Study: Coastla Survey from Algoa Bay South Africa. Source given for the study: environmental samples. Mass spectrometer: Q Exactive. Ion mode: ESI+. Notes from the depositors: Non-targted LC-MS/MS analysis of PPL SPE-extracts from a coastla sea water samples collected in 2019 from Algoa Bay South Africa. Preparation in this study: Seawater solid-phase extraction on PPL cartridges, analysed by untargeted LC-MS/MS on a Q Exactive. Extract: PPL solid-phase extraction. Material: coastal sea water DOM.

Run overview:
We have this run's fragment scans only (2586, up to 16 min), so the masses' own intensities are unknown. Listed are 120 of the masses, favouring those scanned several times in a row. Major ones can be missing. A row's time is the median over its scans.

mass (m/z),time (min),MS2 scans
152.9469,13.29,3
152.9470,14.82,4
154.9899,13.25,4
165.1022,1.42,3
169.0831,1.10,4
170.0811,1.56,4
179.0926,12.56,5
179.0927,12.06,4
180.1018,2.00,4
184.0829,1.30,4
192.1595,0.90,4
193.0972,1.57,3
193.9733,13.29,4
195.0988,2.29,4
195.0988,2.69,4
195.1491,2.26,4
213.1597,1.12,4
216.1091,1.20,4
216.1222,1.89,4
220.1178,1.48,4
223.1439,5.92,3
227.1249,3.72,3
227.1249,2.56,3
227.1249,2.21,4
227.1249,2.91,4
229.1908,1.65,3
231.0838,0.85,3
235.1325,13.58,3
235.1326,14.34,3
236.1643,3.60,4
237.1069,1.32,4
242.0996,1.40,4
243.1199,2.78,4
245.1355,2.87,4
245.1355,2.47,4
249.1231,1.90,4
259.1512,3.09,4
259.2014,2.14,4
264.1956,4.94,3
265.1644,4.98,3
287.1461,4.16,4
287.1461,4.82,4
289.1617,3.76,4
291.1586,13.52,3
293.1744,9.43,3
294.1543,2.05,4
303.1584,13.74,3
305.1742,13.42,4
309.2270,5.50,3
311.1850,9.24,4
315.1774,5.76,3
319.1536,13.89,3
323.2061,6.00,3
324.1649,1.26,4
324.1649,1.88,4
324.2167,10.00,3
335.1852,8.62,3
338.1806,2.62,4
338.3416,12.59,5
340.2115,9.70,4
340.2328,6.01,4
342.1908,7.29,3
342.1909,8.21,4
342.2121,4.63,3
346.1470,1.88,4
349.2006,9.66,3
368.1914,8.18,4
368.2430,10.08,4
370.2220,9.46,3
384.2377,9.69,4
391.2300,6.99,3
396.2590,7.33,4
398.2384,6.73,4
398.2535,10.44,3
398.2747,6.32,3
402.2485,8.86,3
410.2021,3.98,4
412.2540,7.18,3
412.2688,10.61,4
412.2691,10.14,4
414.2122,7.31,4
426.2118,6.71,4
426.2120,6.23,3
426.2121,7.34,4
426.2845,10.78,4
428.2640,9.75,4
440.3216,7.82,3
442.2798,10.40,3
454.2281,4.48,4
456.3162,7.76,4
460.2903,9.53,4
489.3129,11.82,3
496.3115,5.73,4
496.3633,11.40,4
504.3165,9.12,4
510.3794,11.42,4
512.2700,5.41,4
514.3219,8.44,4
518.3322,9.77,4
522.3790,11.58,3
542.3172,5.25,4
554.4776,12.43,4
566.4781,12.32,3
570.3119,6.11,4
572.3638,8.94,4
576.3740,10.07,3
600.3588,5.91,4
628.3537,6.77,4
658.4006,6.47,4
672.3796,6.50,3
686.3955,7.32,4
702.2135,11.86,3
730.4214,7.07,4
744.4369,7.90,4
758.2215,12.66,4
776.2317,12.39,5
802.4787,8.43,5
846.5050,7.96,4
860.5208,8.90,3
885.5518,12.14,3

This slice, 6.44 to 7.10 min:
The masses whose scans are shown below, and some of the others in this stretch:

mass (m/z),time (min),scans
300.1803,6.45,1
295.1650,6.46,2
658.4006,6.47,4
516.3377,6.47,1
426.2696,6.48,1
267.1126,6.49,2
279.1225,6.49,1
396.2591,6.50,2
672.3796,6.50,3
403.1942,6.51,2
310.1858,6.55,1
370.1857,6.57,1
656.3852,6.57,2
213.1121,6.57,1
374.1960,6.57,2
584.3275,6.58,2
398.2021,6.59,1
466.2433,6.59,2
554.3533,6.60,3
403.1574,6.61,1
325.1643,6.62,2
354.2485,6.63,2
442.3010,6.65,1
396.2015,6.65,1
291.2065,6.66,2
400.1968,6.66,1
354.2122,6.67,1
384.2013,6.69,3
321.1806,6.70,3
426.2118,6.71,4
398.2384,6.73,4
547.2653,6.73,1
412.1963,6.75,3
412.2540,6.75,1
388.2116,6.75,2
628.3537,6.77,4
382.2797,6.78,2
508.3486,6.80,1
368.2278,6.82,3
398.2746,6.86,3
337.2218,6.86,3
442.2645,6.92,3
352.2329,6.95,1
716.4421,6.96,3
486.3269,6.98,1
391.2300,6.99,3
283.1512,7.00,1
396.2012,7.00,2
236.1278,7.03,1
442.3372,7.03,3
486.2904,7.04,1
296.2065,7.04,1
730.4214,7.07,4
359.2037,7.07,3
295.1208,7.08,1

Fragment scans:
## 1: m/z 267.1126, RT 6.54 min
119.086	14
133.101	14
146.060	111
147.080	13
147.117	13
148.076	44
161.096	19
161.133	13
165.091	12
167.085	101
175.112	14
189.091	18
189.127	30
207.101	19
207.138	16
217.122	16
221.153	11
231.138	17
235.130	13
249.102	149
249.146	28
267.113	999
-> Ion C16H15N2O2+, likely [M+H]+ of C16H14N2O2; structure open. Confidence 0.85.
Annotated peaks:
- 119.086 = C9H11+
- 146.060 = C9H8NO+
- 147.080 = C10H11O+
- 148.076 = C9H10NO+
- 167.085 = C13H11+
- 189.091 = C12H13O2+
- 249.102 = C16H13N2O+
- 267.113 = C16H15N2O2+ precursor

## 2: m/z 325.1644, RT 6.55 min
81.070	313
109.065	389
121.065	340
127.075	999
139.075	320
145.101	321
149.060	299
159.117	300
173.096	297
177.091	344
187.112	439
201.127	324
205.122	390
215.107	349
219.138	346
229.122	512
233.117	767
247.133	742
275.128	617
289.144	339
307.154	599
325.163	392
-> Ion C17H25O6+, likely [M+H]+ of C17H24O6; structure open. Confidence 0.85.
Annotated peaks:
- 81.070 = C6H9+
- 109.065 = C7H9O+
- 121.065 = C8H9O+
- 127.075 = C7H11O2+
- 139.075 = C8H11O2+
- 145.101 = C11H13+
- 149.060 = C9H9O2+
- 159.117 = C12H15+
- 173.096 = C12H13O+
- 177.091 = C11H13O2+
- 187.112 = C13H15O+
- 201.127 = C14H17O+
- 205.122 = C13H17O2+
- 215.107 = C14H15O2+
- 219.138 = C14H19O2+
- 229.122 = C15H17O2+
- 233.117 = C14H17O3+
- 247.133 = C15H19O3+
- 275.128 = C16H19O4+
- 289.144 = C17H21O4+
- 307.154 = C17H23O5+
- 325.163 = C17H25O6+ precursor

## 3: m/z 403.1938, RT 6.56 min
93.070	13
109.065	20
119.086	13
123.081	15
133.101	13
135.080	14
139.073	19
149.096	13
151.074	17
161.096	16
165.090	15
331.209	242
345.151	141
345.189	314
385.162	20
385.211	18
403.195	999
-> Ion C17H32NaO9+, likely [M+Na]+ of C17H32O9; structure open. This scan alone may not settle the call. Confidence 0.72.
Annotated peaks:
- 93.070 = C7H9+
- 109.065 = C7H9O+
- 119.086 = C9H11+
- 123.081 = C8H11O+
- 133.101 = C10H13+
- 135.080 = C9H11O+
- 139.073 = C6H12NaO2+
- 149.096 = C10H13O+
- 151.074 = C7H12NaO2+
- 161.096 = C11H13O+
- 165.090 = C10H13O2+
- 331.209 = C15H32NaO6+
- 345.151 = C14H26NaO8+
- 345.189 = C15H30NaO7+
- 403.195 = C17H32NaO9+ precursor
Candidates for C17H32O9 [M+Na]+, with the chance of each:
- C=COCCOCCOCCOCCOCCOCCOCCC(=O)O: 31%
- C=CCOCCOCCOCCOCCOCCOCCOCC(=O)O: 14%
- other: 55%

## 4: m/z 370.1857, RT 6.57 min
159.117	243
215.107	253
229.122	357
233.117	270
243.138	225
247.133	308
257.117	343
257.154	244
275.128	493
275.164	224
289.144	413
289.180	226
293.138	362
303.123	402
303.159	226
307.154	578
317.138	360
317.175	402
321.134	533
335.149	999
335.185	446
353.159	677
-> Ion C18H28NO7+, likely [M+NH4]+ of C18H24O7; structure open. Confidence 0.96.
Annotated peaks:
- 159.117 = C12H15+
- 229.122 = C15H17O2+
- 233.117 = C14H17O3+
- 243.138 = C16H19O2+
- 247.133 = C15H19O3+
- 257.117 = C16H17O3+
- 257.154 = C17H21O2+
- 275.128 = C16H19O4+
- 275.164 = C17H23O3+
- 289.144 = C17H21O4+
- 293.138 = C16H21O5+
- 303.123 = C17H19O5+
- 307.154 = C17H23O5+
- 317.138 = C18H21O5+
- 321.134 = C17H21O6+
- 335.149 = C18H23O6+
- 353.159 = C18H25O7+

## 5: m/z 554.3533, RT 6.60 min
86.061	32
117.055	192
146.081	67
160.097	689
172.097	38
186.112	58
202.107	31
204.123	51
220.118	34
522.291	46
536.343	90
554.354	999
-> Ion C26H52NO11+, likely [M+H]+ of C26H51NO11; structure open. Confidence 0.87.
Annotated peaks:
- 86.061 = C4H8NO+
- 117.055 = C5H9O3+
- 146.081 = C6H12NO3+
- 160.097 = C7H14NO3+
- 172.097 = C8H14NO3+
- 186.112 = C9H16NO3+
- 202.107 = C9H16NO4+
- 204.123 = C9H18NO4+
- 220.118 = C9H18NO5+
- 536.343 = C26H50NO10+
- 554.354 = C26H52NO11+ precursor

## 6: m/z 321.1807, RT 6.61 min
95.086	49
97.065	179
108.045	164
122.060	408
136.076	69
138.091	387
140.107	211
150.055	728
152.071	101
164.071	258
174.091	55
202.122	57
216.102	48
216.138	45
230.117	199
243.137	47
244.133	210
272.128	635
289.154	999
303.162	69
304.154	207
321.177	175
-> Ion C17H25N2O4+, likely [M+H]+ of C17H24N2O4; structure open. Confidence 0.81.
Annotated peaks:
- 95.086 = C7H11+
- 97.065 = C6H9O+
- 108.045 = C6H6NO+
- 122.060 = C7H8NO+
- 136.076 = C8H10NO+
- 138.091 = C8H12NO+
- 140.107 = C8H14NO+
- 150.055 = C8H8NO2+
- 152.071 = C8H10NO2+
- 164.071 = C9H10NO2+
- 174.091 = C11H12NO+
- 202.122 = C13H16NO+
- 216.102 = C13H14NO2+
- 216.138 = C14H18NO+
- 230.117 = C14H16NO2+
- 243.137 = C16H19O2+
- 244.133 = C15H18NO2+
- 272.128 = C16H18NO3+
- 289.154 = C16H21N2O3+
- 304.154 = C17H22NO4+
- 321.177 = C17H25N2O4+ precursor

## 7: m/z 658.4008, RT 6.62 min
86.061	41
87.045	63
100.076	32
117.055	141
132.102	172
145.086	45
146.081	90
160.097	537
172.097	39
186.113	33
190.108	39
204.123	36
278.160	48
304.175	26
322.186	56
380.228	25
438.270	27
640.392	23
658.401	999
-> Tentative composition C30H60NO14+. Confidence 0.75.
Annotated peaks:
- 86.061 = C4H8NO+
- 87.045 = C4H7O2+
- 100.076 = C5H10NO+
- 117.055 = C5H9O3+
- 132.102 = C6H14NO2+
- 145.086 = C7H13O3+
- 146.081 = C6H12NO3+
- 160.097 = C7H14NO3+
- 172.097 = C8H14NO3+
- 186.113 = C9H16NO3+
- 190.108 = C8H16NO4+
- 204.123 = C9H18NO4+
- 278.160 = C12H24NO6+
- 304.175 = C14H26NO6+
- 322.186 = C14H28NO7+
- 380.228 = C17H34NO8+
- 438.270 = C20H40NO9+
- 640.392 = C30H58NO13+
- 658.401 = C30H60NO14+ precursor

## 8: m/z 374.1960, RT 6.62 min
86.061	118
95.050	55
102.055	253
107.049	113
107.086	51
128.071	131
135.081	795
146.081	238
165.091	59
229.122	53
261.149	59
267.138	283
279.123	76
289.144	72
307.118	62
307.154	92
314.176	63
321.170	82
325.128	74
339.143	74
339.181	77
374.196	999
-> Ion C21H28NO5+, likely [M+H]+ of C21H27NO5; structure open. Confidence 0.97.
Annotated peaks:
- 86.061 = C4H8NO+
- 95.050 = C6H7O+
- 102.055 = C4H8NO2+
- 107.049 = C7H7O+
- 107.086 = C8H11+
- 128.071 = C6H10NO2+
- 135.081 = C9H11O+
- 146.081 = C6H12NO3+
- 165.091 = C10H13O2+
- 229.122 = C15H17O2+
- 261.149 = C16H21O3+
- 267.138 = C18H19O2+
- 279.123 = C15H19O5+
- 289.144 = C17H21O4+
- 307.154 = C17H23O5+
- 314.176 = C19H24NO3+
- 321.170 = C18H25O5+
- 374.196 = C21H28NO5+ precursor

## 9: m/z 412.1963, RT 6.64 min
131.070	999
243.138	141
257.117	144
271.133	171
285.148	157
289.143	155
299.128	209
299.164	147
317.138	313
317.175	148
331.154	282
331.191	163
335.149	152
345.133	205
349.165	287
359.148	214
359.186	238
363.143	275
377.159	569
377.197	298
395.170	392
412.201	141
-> Ion C20H30NO8+, likely [M+NH4]+ of C20H26O8; structure open. Confidence 0.97.
Annotated peaks:
- 131.070 = C6H11O3+
- 243.138 = C16H19O2+
- 271.133 = C17H19O3+
- 285.148 = C18H21O3+
- 289.143 = C17H21O4+
- 299.128 = C18H19O4+
- 299.164 = C19H23O3+
- 317.138 = C18H21O5+
- 317.175 = C19H25O4+
- 331.154 = C19H23O5+
- 335.149 = C18H23O6+
- 345.133 = C19H21O6+
- 349.165 = C19H25O6+
- 363.143 = C19H23O7+
- 395.170 = C20H27O8+
- 412.201 = C20H30NO8+ precursor

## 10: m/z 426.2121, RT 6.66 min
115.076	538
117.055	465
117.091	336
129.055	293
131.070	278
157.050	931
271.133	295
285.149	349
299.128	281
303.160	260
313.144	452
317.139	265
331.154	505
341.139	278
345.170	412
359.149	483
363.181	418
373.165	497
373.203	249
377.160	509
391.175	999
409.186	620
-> Ion C21H32NO8+, likely [M+NH4]+ of C21H28O8; structure open. Confidence 0.98.
Annotated peaks:
- 115.076 = C6H11O2+
- 117.055 = C5H9O3+
- 117.091 = C6H13O2+
- 129.055 = C6H9O3+
- 131.070 = C6H11O3+
- 157.050 = C7H9O4+
- 285.149 = C18H21O3+
- 299.128 = C18H19O4+
- 303.160 = C18H23O4+
- 313.144 = C19H21O4+
- 317.139 = C18H21O5+
- 331.154 = C19H23O5+
- 341.139 = C20H21O5+
- 345.170 = C20H25O5+
- 359.149 = C20H23O6+
- 363.181 = C20H27O6+
- 373.165 = C21H25O6+
- 377.160 = C20H25O7+
- 391.175 = C21H27O7+
- 409.186 = C21H29O8+

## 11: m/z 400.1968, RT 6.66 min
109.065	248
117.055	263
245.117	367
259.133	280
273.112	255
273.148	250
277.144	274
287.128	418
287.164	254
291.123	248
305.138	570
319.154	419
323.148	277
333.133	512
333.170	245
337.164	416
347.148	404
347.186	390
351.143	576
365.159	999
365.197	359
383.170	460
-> Ion C19H30NO8+, likely [M+NH4]+ of C19H26O8; structure open. Confidence 0.97.
Annotated peaks:
- 109.065 = C7H9O+
- 117.055 = C5H9O3+
- 259.133 = C16H19O3+
- 273.112 = C16H17O4+
- 273.148 = C17H21O3+
- 277.144 = C16H21O4+
- 287.128 = C17H19O4+
- 287.164 = C18H23O3+
- 291.123 = C16H19O5+
- 305.138 = C17H21O5+
- 319.154 = C18H23O5+
- 323.148 = C17H23O6+
- 333.133 = C18H21O6+
- 337.164 = C18H25O6+
- 347.148 = C19H23O6+
- 351.143 = C18H23O7+
- 365.159 = C19H25O7+
- 383.170 = C19H27O8+

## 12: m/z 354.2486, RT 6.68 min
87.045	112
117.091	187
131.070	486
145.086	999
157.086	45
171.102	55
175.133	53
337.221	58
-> Ion C16H36NO7+, likely [M+NH4]+ of C16H32O7; structure open. Confidence 0.86.
Annotated peaks:
- 87.045 = C4H7O2+
- 117.091 = C6H13O2+
- 131.070 = C6H11O3+
- 145.086 = C7H13O3+
- 157.086 = C8H13O3+
- 171.102 = C9H15O3+
- 175.133 = C9H19O3+

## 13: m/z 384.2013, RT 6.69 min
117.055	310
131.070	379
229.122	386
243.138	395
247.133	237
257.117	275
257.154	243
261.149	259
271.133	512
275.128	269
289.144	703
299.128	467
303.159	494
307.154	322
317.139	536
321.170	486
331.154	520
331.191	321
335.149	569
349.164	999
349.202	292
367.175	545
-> Ion formula C19H30NO7+; adduct and structure open. Confidence 1.00.
Annotated peaks:
- 117.055 = C5H9O3+
- 131.070 = C6H11O3+
- 243.138 = C16H19O2+
- 247.133 = C15H19O3+
- 257.117 = C16H17O3+
- 257.154 = C17H21O2+
- 261.149 = C16H21O3+
- 271.133 = C17H19O3+
- 275.128 = C16H19O4+
- 289.144 = C17H21O4+
- 299.128 = C18H19O4+
- 303.159 = C18H23O4+
- 307.154 = C17H23O5+
- 317.139 = C18H21O5+
- 321.170 = C18H25O5+
- 331.154 = C19H23O5+
- 335.149 = C18H23O6+
- 349.164 = C19H25O6+
- 367.175 = C19H27O7+

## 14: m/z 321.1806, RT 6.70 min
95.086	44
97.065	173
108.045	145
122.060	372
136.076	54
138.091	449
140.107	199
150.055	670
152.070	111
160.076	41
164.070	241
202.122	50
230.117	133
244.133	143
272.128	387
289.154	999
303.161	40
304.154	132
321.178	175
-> Ion C17H25N2O4+, likely [M+H]+ of C17H24N2O4; structure open. Confidence 0.81.
Annotated peaks:
- 95.086 = C7H11+
- 97.065 = C6H9O+
- 108.045 = C6H6NO+
- 122.060 = C7H8NO+
- 136.076 = C8H10NO+
- 138.091 = C8H12NO+
- 140.107 = C8H14NO+
- 150.055 = C8H8NO2+
- 152.070 = C8H10NO2+
- 160.076 = C10H10NO+
- 164.070 = C9H10NO2+
- 202.122 = C13H16NO+
- 230.117 = C14H16NO2+
- 244.133 = C15H18NO2+
- 272.128 = C16H18NO3+
- 289.154 = C16H21N2O3+
- 304.154 = C17H22NO4+
- 321.178 = C17H25N2O4+ precursor

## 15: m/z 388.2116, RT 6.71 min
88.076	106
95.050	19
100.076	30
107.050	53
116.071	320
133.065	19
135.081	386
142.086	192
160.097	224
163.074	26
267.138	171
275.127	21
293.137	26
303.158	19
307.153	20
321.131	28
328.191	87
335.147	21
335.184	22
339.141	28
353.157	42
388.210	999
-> Ion C22H30NO5+, likely [M+H]+ of C22H29NO5; structure open. Confidence 0.92.
Annotated peaks:
- 88.076 = C4H10NO+
- 95.050 = C6H7O+
- 100.076 = C5H10NO+
- 107.050 = C7H7O+
- 116.071 = C5H10NO2+
- 133.065 = C9H9O+
- 135.081 = C9H11O+
- 142.086 = C7H12NO2+
- 160.097 = C7H14NO3+
- 267.138 = C18H19O2+
- 328.191 = C20H26NO3+
- 388.210 = C22H30NO5+ precursor

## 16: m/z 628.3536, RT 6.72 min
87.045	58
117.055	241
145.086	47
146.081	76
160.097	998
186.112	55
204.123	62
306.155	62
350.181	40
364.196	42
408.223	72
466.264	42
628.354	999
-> Level 4: C28H53NO14 | [M+H]+.
Annotated peaks:
- 87.045 = C4H7O2+
- 117.055 = C5H9O3+
- 145.086 = C7H13O3+
- 146.081 = C6H12NO3+
- 160.097 = C7H14NO3+
- 186.112 = C9H16NO3+
- 204.123 = C9H18NO4+
- 306.155 = C13H24NO7+
- 350.181 = C15H28NO8+
- 364.196 = C16H30NO8+
- 408.223 = C18H34NO9+
- 466.264 = C21H40NO10+
- 628.354 = C28H54NO14+ precursor

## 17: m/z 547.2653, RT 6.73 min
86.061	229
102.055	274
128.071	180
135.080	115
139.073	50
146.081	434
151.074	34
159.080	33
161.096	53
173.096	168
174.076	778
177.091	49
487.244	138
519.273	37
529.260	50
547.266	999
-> Small ions: 174.076 C7H12NO4+, 146.081 C6H12NO3+, 135.080 C9H11O+, 128.071 C6H10NO2+, 102.055 C4H8NO2+, 86.061 C4H8NO+.

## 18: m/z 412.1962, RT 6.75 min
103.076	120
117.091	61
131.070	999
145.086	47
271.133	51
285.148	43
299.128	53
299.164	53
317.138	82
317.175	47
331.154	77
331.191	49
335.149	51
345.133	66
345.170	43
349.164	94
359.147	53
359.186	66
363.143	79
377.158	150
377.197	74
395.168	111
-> Ion C20H30NO8+, likely [M+NH4]+ of C20H26O8; structure open. Confidence 0.97.
Annotated peaks:
- 103.076 = C5H11O2+
- 117.091 = C6H13O2+
- 131.070 = C6H11O3+
- 145.086 = C7H13O3+
- 271.133 = C17H19O3+
- 285.148 = C18H21O3+
- 299.128 = C18H19O4+
- 299.164 = C19H23O3+
- 317.138 = C18H21O5+
- 317.175 = C19H25O4+
- 331.154 = C19H23O5+
- 335.149 = C18H23O6+
- 345.133 = C19H21O6+
- 349.164 = C19H25O6+
- 363.143 = C19H23O7+

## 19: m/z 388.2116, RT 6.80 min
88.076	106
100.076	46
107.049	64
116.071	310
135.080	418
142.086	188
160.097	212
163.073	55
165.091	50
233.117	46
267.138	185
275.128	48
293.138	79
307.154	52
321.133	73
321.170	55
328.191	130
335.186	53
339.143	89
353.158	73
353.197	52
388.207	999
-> Candidate ion formulas, none certain: C22H30NO5+, score 0.57. Under C22H30NO5+: assigned ions: 335.186 C19H27O5+, 328.191 C20H26NO3+, 321.170 C18H25O5+, 307.154 C17H23O5+, 293.138 C16H21O5+, 275.128 C16H19O4+, 267.138 C18H19O2+, 233.117 C14H17O3+, 165.091 C10H13O2+, 160.097 C7H14NO3+, 142.086 C7H12NO2+, 135.080 C9H11O+, 116.071 C5H10NO2+, 107.049 C7H7O+, 100.076 C5H10NO+, 88.076 C4H10NO+. Losses from the precursor: C2H4O2 to 328.191.

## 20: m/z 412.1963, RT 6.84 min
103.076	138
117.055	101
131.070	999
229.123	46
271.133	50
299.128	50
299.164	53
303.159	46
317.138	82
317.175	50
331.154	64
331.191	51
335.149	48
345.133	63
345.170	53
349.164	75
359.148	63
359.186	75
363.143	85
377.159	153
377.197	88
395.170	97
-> Ion C20H30NO8+, likely [M+NH4]+ of C20H26O8; structure open. Confidence 0.97.
Annotated peaks:
- 103.076 = C5H11O2+
- 117.055 = C5H9O3+
- 131.070 = C6H11O3+
- 229.123 = C15H17O2+
- 271.133 = C17H19O3+
- 299.128 = C18H19O4+
- 299.164 = C19H23O3+
- 303.159 = C18H23O4+
- 317.138 = C18H21O5+
- 317.175 = C19H25O4+
- 331.154 = C19H23O5+
- 335.149 = C18H23O6+
- 345.133 = C19H21O6+
- 349.164 = C19H25O6+
- 363.143 = C19H23O7+
- 395.170 = C20H27O8+

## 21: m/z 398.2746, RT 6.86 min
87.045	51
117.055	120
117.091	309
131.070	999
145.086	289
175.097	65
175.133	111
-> Ion C18H40NO8+, likely [M+NH4]+ of C18H36O8; structure open. Confidence 0.95.
Annotated peaks:
- 87.045 = C4H7O2+
- 117.055 = C5H9O3+
- 117.091 = C6H13O2+
- 131.070 = C6H11O3+
- 145.086 = C7H13O3+
- 175.097 = C8H15O4+
- 175.133 = C9H19O3+

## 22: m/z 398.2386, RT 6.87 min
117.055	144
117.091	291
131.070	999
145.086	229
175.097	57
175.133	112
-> Ion C17H36NO9+, likely [M+NH4]+ of C17H32O9; structure open. Confidence 0.95.
Annotated peaks:
- 117.055 = C5H9O3+
- 117.091 = C6H13O2+
- 131.070 = C6H11O3+
- 145.086 = C7H13O3+
- 175.097 = C8H15O4+
- 175.133 = C9H19O3+

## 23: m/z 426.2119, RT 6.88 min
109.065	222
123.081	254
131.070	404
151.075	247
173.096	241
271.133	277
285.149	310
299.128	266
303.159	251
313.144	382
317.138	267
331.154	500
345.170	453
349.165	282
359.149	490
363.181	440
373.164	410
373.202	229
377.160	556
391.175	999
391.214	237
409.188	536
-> Ion C21H32NO8+, likely [M+NH4]+ of C21H28O8; structure open. Confidence 0.96.
Annotated peaks:
- 109.065 = C7H9O+
- 123.081 = C8H11O+
- 131.070 = C6H11O3+
- 151.075 = C9H11O2+
- 173.096 = C12H13O+
- 285.149 = C18H21O3+
- 299.128 = C18H19O4+
- 303.159 = C18H23O4+
- 313.144 = C19H21O4+
- 317.138 = C18H21O5+
- 331.154 = C19H23O5+
- 345.170 = C20H25O5+
- 349.165 = C19H25O6+
- 359.149 = C20H23O6+
- 363.181 = C20H27O6+
- 373.164 = C21H25O6+
- 377.160 = C20H25O7+
- 391.175 = C21H27O7+

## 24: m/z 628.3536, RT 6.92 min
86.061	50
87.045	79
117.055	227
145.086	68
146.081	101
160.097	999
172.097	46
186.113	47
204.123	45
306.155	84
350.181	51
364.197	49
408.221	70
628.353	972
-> Small ions: 160.097 C7H14NO3+, 146.081 C6H12NO3+, 145.086 C7H13O3+, 117.055 C5H9O3+, 87.045 C4H7O2+.

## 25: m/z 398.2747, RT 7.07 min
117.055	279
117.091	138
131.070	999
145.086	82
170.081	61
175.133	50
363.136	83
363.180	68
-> Ion C18H40NO8+, likely [M+NH4]+ of C18H36O8; structure open. Confidence 0.98.
Annotated peaks:
- 117.055 = C5H9O3+
- 117.091 = C6H13O2+
- 131.070 = C6H11O3+
- 145.086 = C7H13O3+
- 170.081 = C8H12NO3+
- 175.133 = C9H19O3+
Candidates for C18H36O8 [M+NH4]+, with the chance of each:
- CCCCOCCOCCOCCOCCOCCOCCC(=O)OC: 7%
- CCCOCCOCCOCCOCCOCCOCCC(=O)OCC (in silico): 6%
- other: 87%

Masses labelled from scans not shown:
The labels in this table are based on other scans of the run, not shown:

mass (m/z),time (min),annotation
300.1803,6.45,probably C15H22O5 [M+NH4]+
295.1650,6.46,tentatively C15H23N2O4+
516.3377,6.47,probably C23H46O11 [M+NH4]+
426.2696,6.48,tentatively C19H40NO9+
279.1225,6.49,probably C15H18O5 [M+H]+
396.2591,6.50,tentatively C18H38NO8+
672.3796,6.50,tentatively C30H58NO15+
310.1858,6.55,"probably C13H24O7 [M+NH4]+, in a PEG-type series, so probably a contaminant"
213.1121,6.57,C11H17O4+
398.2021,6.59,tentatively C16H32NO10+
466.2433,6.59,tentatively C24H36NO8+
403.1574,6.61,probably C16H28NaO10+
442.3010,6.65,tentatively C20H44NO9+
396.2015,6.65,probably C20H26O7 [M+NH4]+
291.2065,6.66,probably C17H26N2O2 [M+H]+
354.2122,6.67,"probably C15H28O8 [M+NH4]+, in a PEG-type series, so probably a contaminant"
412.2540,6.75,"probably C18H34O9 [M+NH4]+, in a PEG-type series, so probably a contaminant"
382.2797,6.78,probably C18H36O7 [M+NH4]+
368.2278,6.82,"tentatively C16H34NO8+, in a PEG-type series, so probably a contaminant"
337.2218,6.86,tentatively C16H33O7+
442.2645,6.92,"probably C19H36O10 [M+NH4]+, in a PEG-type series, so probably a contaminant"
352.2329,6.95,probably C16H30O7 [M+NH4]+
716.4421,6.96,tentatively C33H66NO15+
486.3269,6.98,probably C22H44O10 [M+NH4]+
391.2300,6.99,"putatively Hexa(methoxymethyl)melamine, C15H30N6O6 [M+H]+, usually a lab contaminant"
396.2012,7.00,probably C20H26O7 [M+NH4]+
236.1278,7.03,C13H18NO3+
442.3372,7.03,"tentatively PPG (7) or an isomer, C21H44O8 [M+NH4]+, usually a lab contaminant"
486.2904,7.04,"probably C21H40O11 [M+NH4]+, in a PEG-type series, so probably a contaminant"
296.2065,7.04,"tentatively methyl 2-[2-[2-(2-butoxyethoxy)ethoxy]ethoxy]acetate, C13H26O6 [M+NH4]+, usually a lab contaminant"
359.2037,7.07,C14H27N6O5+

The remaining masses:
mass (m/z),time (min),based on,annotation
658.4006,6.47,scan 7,tentatively C30H60NO14+
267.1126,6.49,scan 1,probably C16H14N2O2 [M+H]+
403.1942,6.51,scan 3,probably C17H32O9 [M+Na]+
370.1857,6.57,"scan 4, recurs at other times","probably C18H24O7 [M+NH4]+ (perhaps background, or a peak's tail)"
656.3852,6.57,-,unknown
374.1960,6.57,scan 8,probably C21H27NO5 [M+H]+
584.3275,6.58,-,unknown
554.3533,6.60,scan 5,probably C26H51NO11 [M+H]+
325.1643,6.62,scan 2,probably C17H24O6 [M+H]+
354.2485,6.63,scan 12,probably C16H32O7 [M+NH4]+
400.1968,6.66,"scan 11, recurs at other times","probably C19H26O8 [M+NH4]+ (perhaps background, or a peak's tail)"
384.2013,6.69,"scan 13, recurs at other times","C19H30NO7+ (perhaps background, or a peak's tail)"
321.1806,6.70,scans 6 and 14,probably C17H24N2O4 [M+H]+
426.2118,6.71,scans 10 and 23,probably C21H28O8 [M+NH4]+
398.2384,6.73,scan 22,"probably C17H32O9 [M+NH4]+, in a PEG-type series, so probably a contaminant"
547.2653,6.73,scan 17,unknown
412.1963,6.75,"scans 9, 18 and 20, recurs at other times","probably C20H26O8 [M+NH4]+ (perhaps background, or a peak's tail)"
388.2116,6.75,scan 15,probably C22H29NO5 [M+H]+
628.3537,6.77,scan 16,probably C28H53NO14 [M+H]+
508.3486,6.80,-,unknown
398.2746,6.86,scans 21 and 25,probably C18H36O8 [M+NH4]+
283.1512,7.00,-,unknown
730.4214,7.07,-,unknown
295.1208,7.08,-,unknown